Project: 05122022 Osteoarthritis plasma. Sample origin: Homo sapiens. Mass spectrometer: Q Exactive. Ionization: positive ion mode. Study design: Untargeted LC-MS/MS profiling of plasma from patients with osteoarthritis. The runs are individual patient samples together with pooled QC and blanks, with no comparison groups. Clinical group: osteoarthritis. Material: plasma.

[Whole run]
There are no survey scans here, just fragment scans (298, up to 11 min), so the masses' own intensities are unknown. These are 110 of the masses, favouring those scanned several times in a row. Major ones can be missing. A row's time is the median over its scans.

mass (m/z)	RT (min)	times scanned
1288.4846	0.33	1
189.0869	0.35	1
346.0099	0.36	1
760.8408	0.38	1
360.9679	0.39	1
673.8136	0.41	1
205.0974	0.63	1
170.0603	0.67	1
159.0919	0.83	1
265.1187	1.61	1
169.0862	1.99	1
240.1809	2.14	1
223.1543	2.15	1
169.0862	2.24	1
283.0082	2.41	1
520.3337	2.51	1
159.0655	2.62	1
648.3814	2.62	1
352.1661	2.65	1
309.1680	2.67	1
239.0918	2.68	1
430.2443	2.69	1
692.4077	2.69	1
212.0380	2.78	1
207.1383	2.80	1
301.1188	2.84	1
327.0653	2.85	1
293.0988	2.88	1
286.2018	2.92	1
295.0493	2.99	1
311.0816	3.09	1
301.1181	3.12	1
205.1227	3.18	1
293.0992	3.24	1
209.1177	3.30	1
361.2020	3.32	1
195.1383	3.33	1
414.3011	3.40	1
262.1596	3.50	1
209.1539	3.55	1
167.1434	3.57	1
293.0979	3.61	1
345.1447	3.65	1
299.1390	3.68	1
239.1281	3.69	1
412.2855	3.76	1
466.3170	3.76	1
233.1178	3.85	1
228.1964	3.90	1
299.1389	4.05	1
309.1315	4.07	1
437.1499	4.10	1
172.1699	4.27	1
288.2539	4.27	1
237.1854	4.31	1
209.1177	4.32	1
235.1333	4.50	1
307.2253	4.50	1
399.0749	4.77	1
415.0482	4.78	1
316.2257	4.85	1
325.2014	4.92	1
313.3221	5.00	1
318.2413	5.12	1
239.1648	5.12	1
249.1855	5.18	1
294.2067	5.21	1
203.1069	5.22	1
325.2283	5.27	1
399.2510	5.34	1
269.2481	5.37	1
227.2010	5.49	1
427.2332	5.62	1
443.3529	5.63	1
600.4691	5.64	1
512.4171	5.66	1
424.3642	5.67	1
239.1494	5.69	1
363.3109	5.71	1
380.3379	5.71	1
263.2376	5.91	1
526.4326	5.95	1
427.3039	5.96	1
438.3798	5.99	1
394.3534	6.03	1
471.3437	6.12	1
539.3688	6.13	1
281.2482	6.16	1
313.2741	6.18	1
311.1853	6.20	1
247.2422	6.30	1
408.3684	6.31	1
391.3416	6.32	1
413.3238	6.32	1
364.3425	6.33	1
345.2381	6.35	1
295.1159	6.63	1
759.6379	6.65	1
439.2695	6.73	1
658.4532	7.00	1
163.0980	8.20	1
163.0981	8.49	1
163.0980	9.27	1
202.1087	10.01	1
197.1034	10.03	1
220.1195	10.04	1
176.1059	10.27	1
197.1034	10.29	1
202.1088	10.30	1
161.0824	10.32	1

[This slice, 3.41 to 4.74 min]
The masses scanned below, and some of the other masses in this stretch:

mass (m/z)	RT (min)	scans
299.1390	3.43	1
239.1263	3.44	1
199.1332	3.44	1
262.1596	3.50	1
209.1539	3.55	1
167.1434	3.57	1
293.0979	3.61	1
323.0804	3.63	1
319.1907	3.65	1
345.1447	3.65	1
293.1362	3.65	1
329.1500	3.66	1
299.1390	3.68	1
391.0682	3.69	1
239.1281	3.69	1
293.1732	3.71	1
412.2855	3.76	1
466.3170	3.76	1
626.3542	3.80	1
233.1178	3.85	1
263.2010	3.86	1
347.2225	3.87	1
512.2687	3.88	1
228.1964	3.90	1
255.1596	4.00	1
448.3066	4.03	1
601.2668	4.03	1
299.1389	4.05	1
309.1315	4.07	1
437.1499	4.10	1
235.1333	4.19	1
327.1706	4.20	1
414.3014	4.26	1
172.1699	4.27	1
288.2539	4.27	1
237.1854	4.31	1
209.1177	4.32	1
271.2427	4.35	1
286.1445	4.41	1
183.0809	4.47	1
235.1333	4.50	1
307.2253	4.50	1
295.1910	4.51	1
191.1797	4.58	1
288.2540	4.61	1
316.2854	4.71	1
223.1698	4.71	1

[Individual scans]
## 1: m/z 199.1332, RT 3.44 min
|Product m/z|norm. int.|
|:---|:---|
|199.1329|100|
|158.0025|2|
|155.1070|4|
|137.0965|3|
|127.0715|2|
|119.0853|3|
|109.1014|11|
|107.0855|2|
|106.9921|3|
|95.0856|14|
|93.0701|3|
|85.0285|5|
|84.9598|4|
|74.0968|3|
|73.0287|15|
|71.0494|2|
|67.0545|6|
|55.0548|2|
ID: Composition C11H19O3+; not identified further. Confidence 0.99.
Assigned peaks:
  55.0548: C4H7+
  67.0545: C5H7+
  71.0494: C4H7O+
  73.0287: C3H5O2+
  85.0285: C4H5O2+
  93.0701: C7H9+
  95.0856: C7H11+
  107.0855: C8H11+
  109.1014: C8H13+
  119.0853: C9H11+
  137.0965: C9H13O+
  155.1070: C9H15O2+
  199.1329: C11H19O3+ (precursor)

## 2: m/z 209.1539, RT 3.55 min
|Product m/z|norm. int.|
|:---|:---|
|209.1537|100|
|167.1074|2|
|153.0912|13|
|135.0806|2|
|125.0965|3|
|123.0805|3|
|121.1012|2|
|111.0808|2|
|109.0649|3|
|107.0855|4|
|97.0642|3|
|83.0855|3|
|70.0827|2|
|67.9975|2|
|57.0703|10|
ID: C13H21O2+; most likely C13H20O2 as [M+H]+. No structure assigned. Confidence 0.78.
Assigned peaks:
  57.0703: C4H9+
  83.0855: C6H11+
  97.0642: C6H9O+
  107.0855: C8H11+
  109.0649: C7H9O+
  111.0808: C7H11O+
  121.1012: C9H13+
  123.0805: C8H11O+
  125.0965: C8H13O+
  135.0806: C9H11O+
  153.0912: C9H13O2+
  167.1074: C10H15O2+
  209.1537: C13H21O2+ (precursor)

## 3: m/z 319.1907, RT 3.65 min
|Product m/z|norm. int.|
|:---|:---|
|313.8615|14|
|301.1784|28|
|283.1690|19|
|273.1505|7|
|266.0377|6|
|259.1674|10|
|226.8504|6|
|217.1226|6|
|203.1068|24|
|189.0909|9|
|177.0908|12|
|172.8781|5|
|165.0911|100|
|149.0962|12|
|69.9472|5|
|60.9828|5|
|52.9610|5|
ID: C19H27O4+; most likely C19H26O4 as [M+H]+. No structure assigned. Confidence 0.86.
Assigned peaks:
  149.0962: C10H13O+
  165.0911: C10H13O2+
  177.0908: C11H13O2+
  189.0909: C12H13O2+
  203.1068: C13H15O2+
  217.1226: C14H17O2+
  283.1690: C19H23O2+
Structure candidates for C19H26O4 [M+H]+, most likely first:
  Cc1c(C)c2c(c(C)c1O)C=CC(C)(CCCC(C)C(=O)O)O2 (in silico), p=0.11
  none of these, p=0.89

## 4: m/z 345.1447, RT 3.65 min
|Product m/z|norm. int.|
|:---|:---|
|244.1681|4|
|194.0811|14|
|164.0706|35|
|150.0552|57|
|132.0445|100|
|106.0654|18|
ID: C18H21N2O5+; most likely C18H20N2O5 as [M+H]+. No structure assigned. Confidence 0.98.
Assigned peaks:
  106.0654: C7H8N+
  132.0445: C8H6NO+
  150.0552: C8H8NO2+
  164.0706: C9H10NO2+
  194.0811: C10H12NO3+
Structure candidates for C18H20N2O5 [M+H]+, most likely first:
  COC(=O)Nc1ccc(Cc2ccc(NC(=O)OCCO)cc2)cc1 (in silico), p=0.19
  none of these, p=0.81

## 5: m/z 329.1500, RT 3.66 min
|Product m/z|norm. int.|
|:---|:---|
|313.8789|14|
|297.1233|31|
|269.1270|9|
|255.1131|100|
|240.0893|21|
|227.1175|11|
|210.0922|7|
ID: C18H21N2O4+; most likely C18H20N2O4 as [M+H]+. No structure assigned. Confidence 0.91.
Assigned peaks:
  210.0922: C14H12NO+
  227.1175: C14H15N2O+
  240.0893: C14H12N2O2+•
  255.1131: C15H15N2O2+
  297.1233: C17H17N2O3+

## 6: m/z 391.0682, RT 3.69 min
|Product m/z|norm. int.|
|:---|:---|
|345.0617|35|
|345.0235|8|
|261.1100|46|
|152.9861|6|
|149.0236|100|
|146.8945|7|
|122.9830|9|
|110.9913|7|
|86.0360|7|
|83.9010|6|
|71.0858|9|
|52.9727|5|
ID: Losses from the precursor: CH2O2 to 345.0617. Fragments with one fitting formula: 71.0858 C5H11+.

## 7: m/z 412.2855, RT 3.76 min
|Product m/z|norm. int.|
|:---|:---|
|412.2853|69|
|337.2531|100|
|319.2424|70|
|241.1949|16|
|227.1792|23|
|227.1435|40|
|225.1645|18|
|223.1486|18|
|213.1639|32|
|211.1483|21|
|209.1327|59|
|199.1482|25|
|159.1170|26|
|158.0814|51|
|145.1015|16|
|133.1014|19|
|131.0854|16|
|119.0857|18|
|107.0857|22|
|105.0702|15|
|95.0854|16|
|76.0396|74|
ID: Composition C26H38NO3+; not identified further. Confidence 0.99.
Assigned peaks:
  76.0396: C2H6NO2+
  95.0854: C7H11+
  105.0702: C8H9+
  107.0857: C8H11+
  119.0857: C9H11+
  131.0854: C10H11+
  133.1014: C10H13+
  145.1015: C11H13+
  158.0814: C7H12NO3+
  159.1170: C12H15+
  199.1482: C15H19+
  209.1327: C16H17+
  211.1483: C16H19+
  213.1639: C16H21+
  223.1486: C17H19+
  225.1645: C17H21+
  227.1435: C16H19O+
  227.1792: C17H23+
  241.1949: C18H25+
  319.2424: C24H31+
  337.2531: C24H33O+
  412.2853: C26H38NO3+ (precursor)

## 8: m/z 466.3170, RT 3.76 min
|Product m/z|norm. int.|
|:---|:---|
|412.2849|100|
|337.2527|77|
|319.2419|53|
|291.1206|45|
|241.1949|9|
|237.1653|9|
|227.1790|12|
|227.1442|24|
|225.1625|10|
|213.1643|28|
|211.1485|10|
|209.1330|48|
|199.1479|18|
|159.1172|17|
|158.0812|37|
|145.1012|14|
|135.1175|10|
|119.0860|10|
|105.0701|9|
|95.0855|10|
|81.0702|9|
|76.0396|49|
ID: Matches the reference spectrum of glycocholic acid. Formula C26H43NO6, ion [M+H]+, structure CC(CCC(=O)NCC(=O)O)C1CCC2C3C(O)CC4CC(O)CCC4(C)C3CC(O)C12C.
Assigned peaks:
  76.0396: C2H6NO2+
  81.0702: C6H9+
  95.0855: C7H11+
  105.0701: C8H9+
  119.0860: C9H11+
  135.1175: C10H15+
  145.1012: C11H13+
  158.0812: C7H12NO3+
  159.1172: C12H15+
  199.1479: C15H19+
  209.1330: C16H17+
  211.1485: C16H19+
  213.1643: C16H21+
  227.1442: C16H19O+
  227.1790: C17H23+
  241.1949: C18H25+
  319.2419: C24H31+
  337.2527: C24H33O+
  412.2849: C26H38NO3+

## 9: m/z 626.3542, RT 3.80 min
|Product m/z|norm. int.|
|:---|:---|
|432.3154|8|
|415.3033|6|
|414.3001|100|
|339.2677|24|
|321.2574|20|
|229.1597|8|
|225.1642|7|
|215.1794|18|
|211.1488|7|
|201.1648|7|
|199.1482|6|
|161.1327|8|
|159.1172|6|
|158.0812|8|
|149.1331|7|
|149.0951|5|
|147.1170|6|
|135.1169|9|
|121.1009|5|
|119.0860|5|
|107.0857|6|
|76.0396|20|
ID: C32H52NO11+; most likely C32H51NO11 as [M+H]+. No structure assigned. Confidence 0.96.
Assigned peaks:
  76.0396: C2H6NO2+
  107.0857: C8H11+
  119.0860: C9H11+
  121.1009: C9H13+
  135.1169: C10H15+
  147.1170: C11H15+
  149.1331: C11H17+
  158.0812: C7H12NO3+
  159.1172: C12H15+
  161.1327: C12H17+
  199.1482: C15H19+
  201.1648: C15H21+
  211.1488: C16H19+
  215.1794: C16H23+
  225.1642: C17H21+
  229.1597: C16H21O+
  321.2574: C24H33+
  339.2677: C24H35O+
  414.3001: C26H40NO3+
Structure candidates for C32H51NO11 [M+H]+, most likely first:
  Glycochenodeoxycholic acid 3-glucuronide, CC(CCC(=O)NCC(=O)O)C1CCC2C3C(O)CC4CC(OC5OC(C(=O)O)C(O)C(O)C5O)CCC4(C)C3CCC12C, p=0.17
  CC(CCC(=O)NCC(=O)O)C1CCC2C3CCC4CC(OC5OC(C(=O)O)C(O)C(O)C5O)CCC4(C)C3CC(O)C12C (in silico), p=0.12
  none of these, p=0.71

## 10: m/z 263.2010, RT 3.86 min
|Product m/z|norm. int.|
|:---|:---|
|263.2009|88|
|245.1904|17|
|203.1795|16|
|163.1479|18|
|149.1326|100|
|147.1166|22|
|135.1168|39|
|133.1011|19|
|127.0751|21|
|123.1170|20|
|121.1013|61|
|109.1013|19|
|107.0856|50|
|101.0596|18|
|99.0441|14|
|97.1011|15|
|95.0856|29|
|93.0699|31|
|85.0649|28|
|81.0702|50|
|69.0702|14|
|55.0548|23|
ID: Composition C17H27O2+; not identified further. Confidence 1.00.
Assigned peaks:
  55.0548: C4H7+
  69.0702: C5H9+
  81.0702: C6H9+
  85.0649: C5H9O+
  93.0699: C7H9+
  95.0856: C7H11+
  97.1011: C7H13+
  99.0441: C5H7O2+
  101.0596: C5H9O2+
  107.0856: C8H11+
  109.1013: C8H13+
  121.1013: C9H13+
  123.1170: C9H15+
  127.0751: C7H11O2+
  133.1011: C10H13+
  135.1168: C10H15+
  147.1166: C11H15+
  149.1326: C11H17+
  163.1479: C12H19+
  203.1795: C15H23+
  245.1904: C17H25O+
  263.2009: C17H27O2+ (precursor)

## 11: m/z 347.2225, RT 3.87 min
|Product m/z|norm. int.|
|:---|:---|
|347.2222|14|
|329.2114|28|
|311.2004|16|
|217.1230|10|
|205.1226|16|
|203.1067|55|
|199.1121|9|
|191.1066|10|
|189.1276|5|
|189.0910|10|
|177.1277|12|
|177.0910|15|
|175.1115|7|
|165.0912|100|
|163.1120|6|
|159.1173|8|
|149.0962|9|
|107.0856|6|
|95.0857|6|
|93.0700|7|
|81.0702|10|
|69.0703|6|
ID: C21H31O4+; most likely C21H30O4 as [M+H]+. No structure assigned. Confidence 0.96.
Assigned peaks:
  69.0703: C5H9+
  81.0702: C6H9+
  93.0700: C7H9+
  95.0857: C7H11+
  107.0856: C8H11+
  149.0962: C10H13O+
  159.1173: C12H15+
  163.1120: C11H15O+
  165.0912: C10H13O2+
  175.1115: C12H15O+
  177.0910: C11H13O2+
  177.1277: C12H17O+
  189.0910: C12H13O2+
  189.1276: C13H17O+
  191.1066: C12H15O2+
  199.1121: C14H15O+
  203.1067: C13H15O2+
  205.1226: C13H17O2+
  217.1230: C14H17O2+
  311.2004: C21H27O2+
  329.2114: C21H29O3+
  347.2222: C21H31O4+ (precursor)
Structure candidates for C21H30O4 [M+H]+, most likely first:
  Cc1c(C)c2c(c(C)c1O)C=CC(C)(CCCC(C)CCC(=O)O)O2 (in silico), p=0.13
  none of these, p=0.87

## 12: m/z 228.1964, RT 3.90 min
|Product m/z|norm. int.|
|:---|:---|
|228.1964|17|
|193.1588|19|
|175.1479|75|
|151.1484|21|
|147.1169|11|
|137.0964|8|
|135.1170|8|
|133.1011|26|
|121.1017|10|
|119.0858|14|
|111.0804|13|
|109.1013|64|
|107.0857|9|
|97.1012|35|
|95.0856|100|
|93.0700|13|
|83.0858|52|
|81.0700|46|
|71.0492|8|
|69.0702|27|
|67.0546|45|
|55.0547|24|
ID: Composition C13H26NO2+; not identified further. Confidence 1.00.
Assigned peaks:
  55.0547: C4H7+
  67.0546: C5H7+
  69.0702: C5H9+
  71.0492: C4H7O+
  81.0700: C6H9+
  83.0858: C6H11+
  93.0700: C7H9+
  95.0856: C7H11+
  97.1012: C7H13+
  107.0857: C8H11+
  109.1013: C8H13+
  111.0804: C7H11O+
  119.0858: C9H11+
  121.1017: C9H13+
  133.1011: C10H13+
  135.1170: C10H15+
  147.1169: C11H15+
  151.1484: C11H19+
  175.1479: C13H19+
  193.1588: C13H21O+
  228.1964: C13H26NO2+ (precursor)

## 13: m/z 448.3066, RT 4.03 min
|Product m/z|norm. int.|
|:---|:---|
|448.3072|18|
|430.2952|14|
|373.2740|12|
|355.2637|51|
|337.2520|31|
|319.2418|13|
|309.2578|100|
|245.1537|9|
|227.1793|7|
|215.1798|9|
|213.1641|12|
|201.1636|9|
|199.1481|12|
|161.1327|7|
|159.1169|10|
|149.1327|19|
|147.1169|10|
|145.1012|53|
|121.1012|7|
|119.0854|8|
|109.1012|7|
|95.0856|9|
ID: Composition C26H42NO5+; not identified further. Confidence 1.00.
Assigned peaks:
  95.0856: C7H11+
  109.1012: C8H13+
  119.0854: C9H11+
  121.1012: C9H13+
  145.1012: C11H13+
  147.1169: C11H15+
  149.1327: C11H17+
  159.1169: C12H15+
  161.1327: C12H17+
  199.1481: C15H19+
  201.1636: C15H21+
  213.1641: C16H21+
  215.1798: C16H23+
  227.1793: C17H23+
  245.1537: C16H21O2+
  309.2578: C23H33+
  319.2418: C24H31+
  337.2520: C24H33O+
  355.2637: C24H35O2+
  373.2740: C24H37O3+
  430.2952: C26H40NO4+
  448.3072: C26H42NO5+ (precursor)

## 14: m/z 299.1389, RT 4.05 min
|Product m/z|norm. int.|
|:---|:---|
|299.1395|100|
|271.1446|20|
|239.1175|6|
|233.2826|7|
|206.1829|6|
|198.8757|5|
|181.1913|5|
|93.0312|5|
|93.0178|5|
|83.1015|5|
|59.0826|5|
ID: Losses from the precursor: CO to 271.1446, C2H4O2 to 239.1175.

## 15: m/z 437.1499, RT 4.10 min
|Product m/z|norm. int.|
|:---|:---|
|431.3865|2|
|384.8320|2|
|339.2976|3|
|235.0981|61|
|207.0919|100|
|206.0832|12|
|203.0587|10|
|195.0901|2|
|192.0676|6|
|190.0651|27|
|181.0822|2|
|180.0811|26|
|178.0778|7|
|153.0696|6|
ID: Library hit: Losartan carboxylic acid; C22H21ClN6O2; [M+H]+; CCCCc1nc(Cl)c(C(=O)O)n1Cc1ccc(-c2ccccc2-c2nn[nH]n2)cc1.
Assigned peaks:
  153.0696: C12H9+
  180.0811: C13H10N+
  190.0651: C14H8N+
  203.0587: C8H12ClN2O2+
  206.0832: C14H10N2+•
  207.0919: C14H11N2+
  235.0981: C14H11N4+

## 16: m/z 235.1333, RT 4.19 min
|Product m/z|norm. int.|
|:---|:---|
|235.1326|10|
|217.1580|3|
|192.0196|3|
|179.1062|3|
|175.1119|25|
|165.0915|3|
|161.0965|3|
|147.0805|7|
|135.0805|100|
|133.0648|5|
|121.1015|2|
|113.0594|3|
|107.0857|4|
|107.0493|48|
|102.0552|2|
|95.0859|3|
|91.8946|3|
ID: Composition C14H19O3+; not identified further. Confidence 1.00.
Assigned peaks:
  107.0493: C7H7O+
  107.0857: C8H11+
  133.0648: C9H9O+
  135.0805: C9H11O+
  147.0805: C10H11O+
  175.1119: C12H15O+
  235.1326: C14H19O3+ (precursor)

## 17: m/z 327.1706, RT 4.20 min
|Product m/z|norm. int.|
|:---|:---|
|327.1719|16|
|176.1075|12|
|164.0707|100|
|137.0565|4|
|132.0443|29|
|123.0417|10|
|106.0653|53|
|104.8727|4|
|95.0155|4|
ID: C19H23N2O3+; most likely C19H22N2O3 as [M+H]+. No structure assigned. Confidence 0.98.
Assigned peaks:
  106.0653: C7H8N+
  132.0443: C8H6NO+
  164.0707: C9H10NO2+
  176.1075: C11H14NO+
  327.1719: C19H23N2O3+ (precursor)
Structure candidates for C19H22N2O3 [M+H]+, most likely first:
  COC(=O)Nc1ccc(Cc2ccc(NC(=O)C(C)C)cc2)cc1, p=0.44
  none of these, p=0.56

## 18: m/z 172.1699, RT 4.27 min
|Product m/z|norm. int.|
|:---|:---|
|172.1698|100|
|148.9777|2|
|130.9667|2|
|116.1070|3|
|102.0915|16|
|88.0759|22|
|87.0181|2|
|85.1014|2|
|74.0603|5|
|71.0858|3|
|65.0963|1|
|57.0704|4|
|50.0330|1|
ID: C10H22NO+; most likely C10H21NO as [M+H]+. No structure assigned. Confidence 0.98.
Assigned peaks:
  57.0704: C4H9+
  71.0858: C5H11+
  74.0603: C3H8NO+
  85.1014: C6H13+
  88.0759: C4H10NO+
  102.0915: C5H12NO+
  116.1070: C6H14NO+
  172.1698: C10H22NO+ (precursor)
Structure candidates for C10H21NO [M+H]+, most likely first:
  Decanamide, CCCCCCCCCC(N)=O, p=0.49
  none of these, p=0.51

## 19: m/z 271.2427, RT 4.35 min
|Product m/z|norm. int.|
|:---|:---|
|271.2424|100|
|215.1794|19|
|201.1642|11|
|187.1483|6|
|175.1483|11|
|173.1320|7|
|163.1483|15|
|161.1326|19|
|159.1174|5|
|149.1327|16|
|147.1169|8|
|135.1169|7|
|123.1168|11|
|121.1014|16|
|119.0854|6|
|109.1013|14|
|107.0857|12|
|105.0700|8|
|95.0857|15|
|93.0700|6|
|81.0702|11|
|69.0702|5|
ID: Composition C20H31+; not identified further. Confidence 1.00.
Assigned peaks:
  69.0702: C5H9+
  81.0702: C6H9+
  93.0700: C7H9+
  95.0857: C7H11+
  105.0700: C8H9+
  107.0857: C8H11+
  109.1013: C8H13+
  119.0854: C9H11+
  121.1014: C9H13+
  123.1168: C9H15+
  135.1169: C10H15+
  147.1169: C11H15+
  149.1327: C11H17+
  159.1174: C12H15+
  161.1326: C12H17+
  163.1483: C12H19+
  173.1320: C13H17+
  175.1483: C13H19+
  187.1483: C14H19+
  201.1642: C15H21+
  215.1794: C16H23+
  271.2424: C20H31+ (precursor)

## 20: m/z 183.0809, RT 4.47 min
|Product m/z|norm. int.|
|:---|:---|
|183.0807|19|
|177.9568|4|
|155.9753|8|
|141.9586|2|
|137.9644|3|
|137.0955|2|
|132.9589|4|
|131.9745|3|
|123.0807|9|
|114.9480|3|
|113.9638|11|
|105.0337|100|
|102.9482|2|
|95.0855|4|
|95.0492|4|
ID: Benzophenone, O=C(c1ccccc1)c1ccccc1; C13H10O, [M+H]+. No standard was run. Confidence 0.92.
Assigned peaks:
  105.0337: C7H5O+ benzoyl
  183.0807: C13H11O+ (precursor)
Structure candidates for C13H10O [M+H]+, most likely first:
  Benzophenone, O=C(c1ccccc1)c1ccccc1, p=0.92
  none of these, p=0.08

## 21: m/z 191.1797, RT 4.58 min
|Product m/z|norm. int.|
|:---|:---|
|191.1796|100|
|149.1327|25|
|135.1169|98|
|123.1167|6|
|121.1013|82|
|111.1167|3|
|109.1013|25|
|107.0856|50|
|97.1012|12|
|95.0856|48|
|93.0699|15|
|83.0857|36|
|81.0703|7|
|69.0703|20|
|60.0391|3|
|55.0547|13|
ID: Composition C14H23+; not identified further. Confidence 1.00.
Assigned peaks:
  55.0547: C4H7+
  69.0703: C5H9+
  81.0703: C6H9+
  83.0857: C6H11+
  93.0699: C7H9+
  95.0856: C7H11+
  97.1012: C7H13+
  107.0856: C8H11+
  109.1013: C8H13+
  121.1013: C9H13+
  123.1167: C9H15+
  135.1169: C10H15+
  149.1327: C11H17+
  191.1796: C14H23+ (precursor)

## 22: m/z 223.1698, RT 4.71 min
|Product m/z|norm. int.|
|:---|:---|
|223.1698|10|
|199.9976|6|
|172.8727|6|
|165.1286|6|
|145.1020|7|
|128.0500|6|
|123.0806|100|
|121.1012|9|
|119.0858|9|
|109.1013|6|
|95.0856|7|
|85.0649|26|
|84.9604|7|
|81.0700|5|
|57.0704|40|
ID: Composition C14H23O2+; not identified further. Confidence 1.00.
Assigned peaks:
  57.0704: C4H9+
  81.0700: C6H9+
  85.0649: C5H9O+
  95.0856: C7H11+
  109.1013: C8H13+
  119.0858: C9H11+
  121.1012: C9H13+
  123.0806: C8H11O+
  145.1020: C11H13+
  223.1698: C14H23O2+ (precursor)

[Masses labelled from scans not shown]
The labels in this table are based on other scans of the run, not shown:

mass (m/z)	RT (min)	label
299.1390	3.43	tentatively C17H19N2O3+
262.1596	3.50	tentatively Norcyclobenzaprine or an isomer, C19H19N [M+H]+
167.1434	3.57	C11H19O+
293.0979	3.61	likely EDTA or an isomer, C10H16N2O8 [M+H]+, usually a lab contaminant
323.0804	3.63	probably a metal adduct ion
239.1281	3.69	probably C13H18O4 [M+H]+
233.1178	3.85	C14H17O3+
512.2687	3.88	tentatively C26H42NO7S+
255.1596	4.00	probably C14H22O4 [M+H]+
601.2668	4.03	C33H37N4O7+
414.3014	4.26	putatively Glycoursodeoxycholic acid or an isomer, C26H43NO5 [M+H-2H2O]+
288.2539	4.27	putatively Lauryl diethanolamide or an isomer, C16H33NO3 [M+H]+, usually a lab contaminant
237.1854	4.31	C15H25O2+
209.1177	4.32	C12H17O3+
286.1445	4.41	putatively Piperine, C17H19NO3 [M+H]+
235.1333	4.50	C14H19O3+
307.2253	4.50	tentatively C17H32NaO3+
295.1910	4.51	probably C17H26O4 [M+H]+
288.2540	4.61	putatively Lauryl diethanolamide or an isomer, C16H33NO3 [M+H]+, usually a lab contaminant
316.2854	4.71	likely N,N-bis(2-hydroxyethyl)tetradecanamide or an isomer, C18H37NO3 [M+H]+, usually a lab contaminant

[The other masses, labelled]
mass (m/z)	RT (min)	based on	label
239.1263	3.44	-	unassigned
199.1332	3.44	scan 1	C11H19O3+
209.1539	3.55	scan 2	probably C13H20O2 [M+H]+
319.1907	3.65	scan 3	probably C19H26O4 [M+H]+
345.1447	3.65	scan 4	probably C18H20N2O5 [M+H]+
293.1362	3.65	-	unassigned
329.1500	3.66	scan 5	probably C18H20N2O4 [M+H]+
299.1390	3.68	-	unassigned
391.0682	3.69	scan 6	unassigned
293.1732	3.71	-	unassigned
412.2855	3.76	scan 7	C26H38NO3+
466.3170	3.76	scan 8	putatively glycocholic acid, C26H43NO6 [M+H]+
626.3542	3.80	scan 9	probably C32H51NO11 [M+H]+
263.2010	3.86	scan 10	C17H27O2+
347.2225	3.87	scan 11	probably C21H30O4 [M+H]+
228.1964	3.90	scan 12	C13H26NO2+
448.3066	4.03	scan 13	C26H42NO5+
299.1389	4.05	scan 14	unassigned
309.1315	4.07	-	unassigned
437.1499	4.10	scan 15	putatively Losartan carboxylic acid, C22H21ClN6O2 [M+H]+
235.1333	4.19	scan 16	C14H19O3+
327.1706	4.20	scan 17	probably C19H22N2O3 [M+H]+
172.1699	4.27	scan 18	probably C10H21NO [M+H]+
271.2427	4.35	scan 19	C20H31+
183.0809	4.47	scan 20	Benzophenone, C13H10O [M+H]+, usually a lab contaminant
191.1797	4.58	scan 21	C14H23+
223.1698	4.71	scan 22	C14H23O2+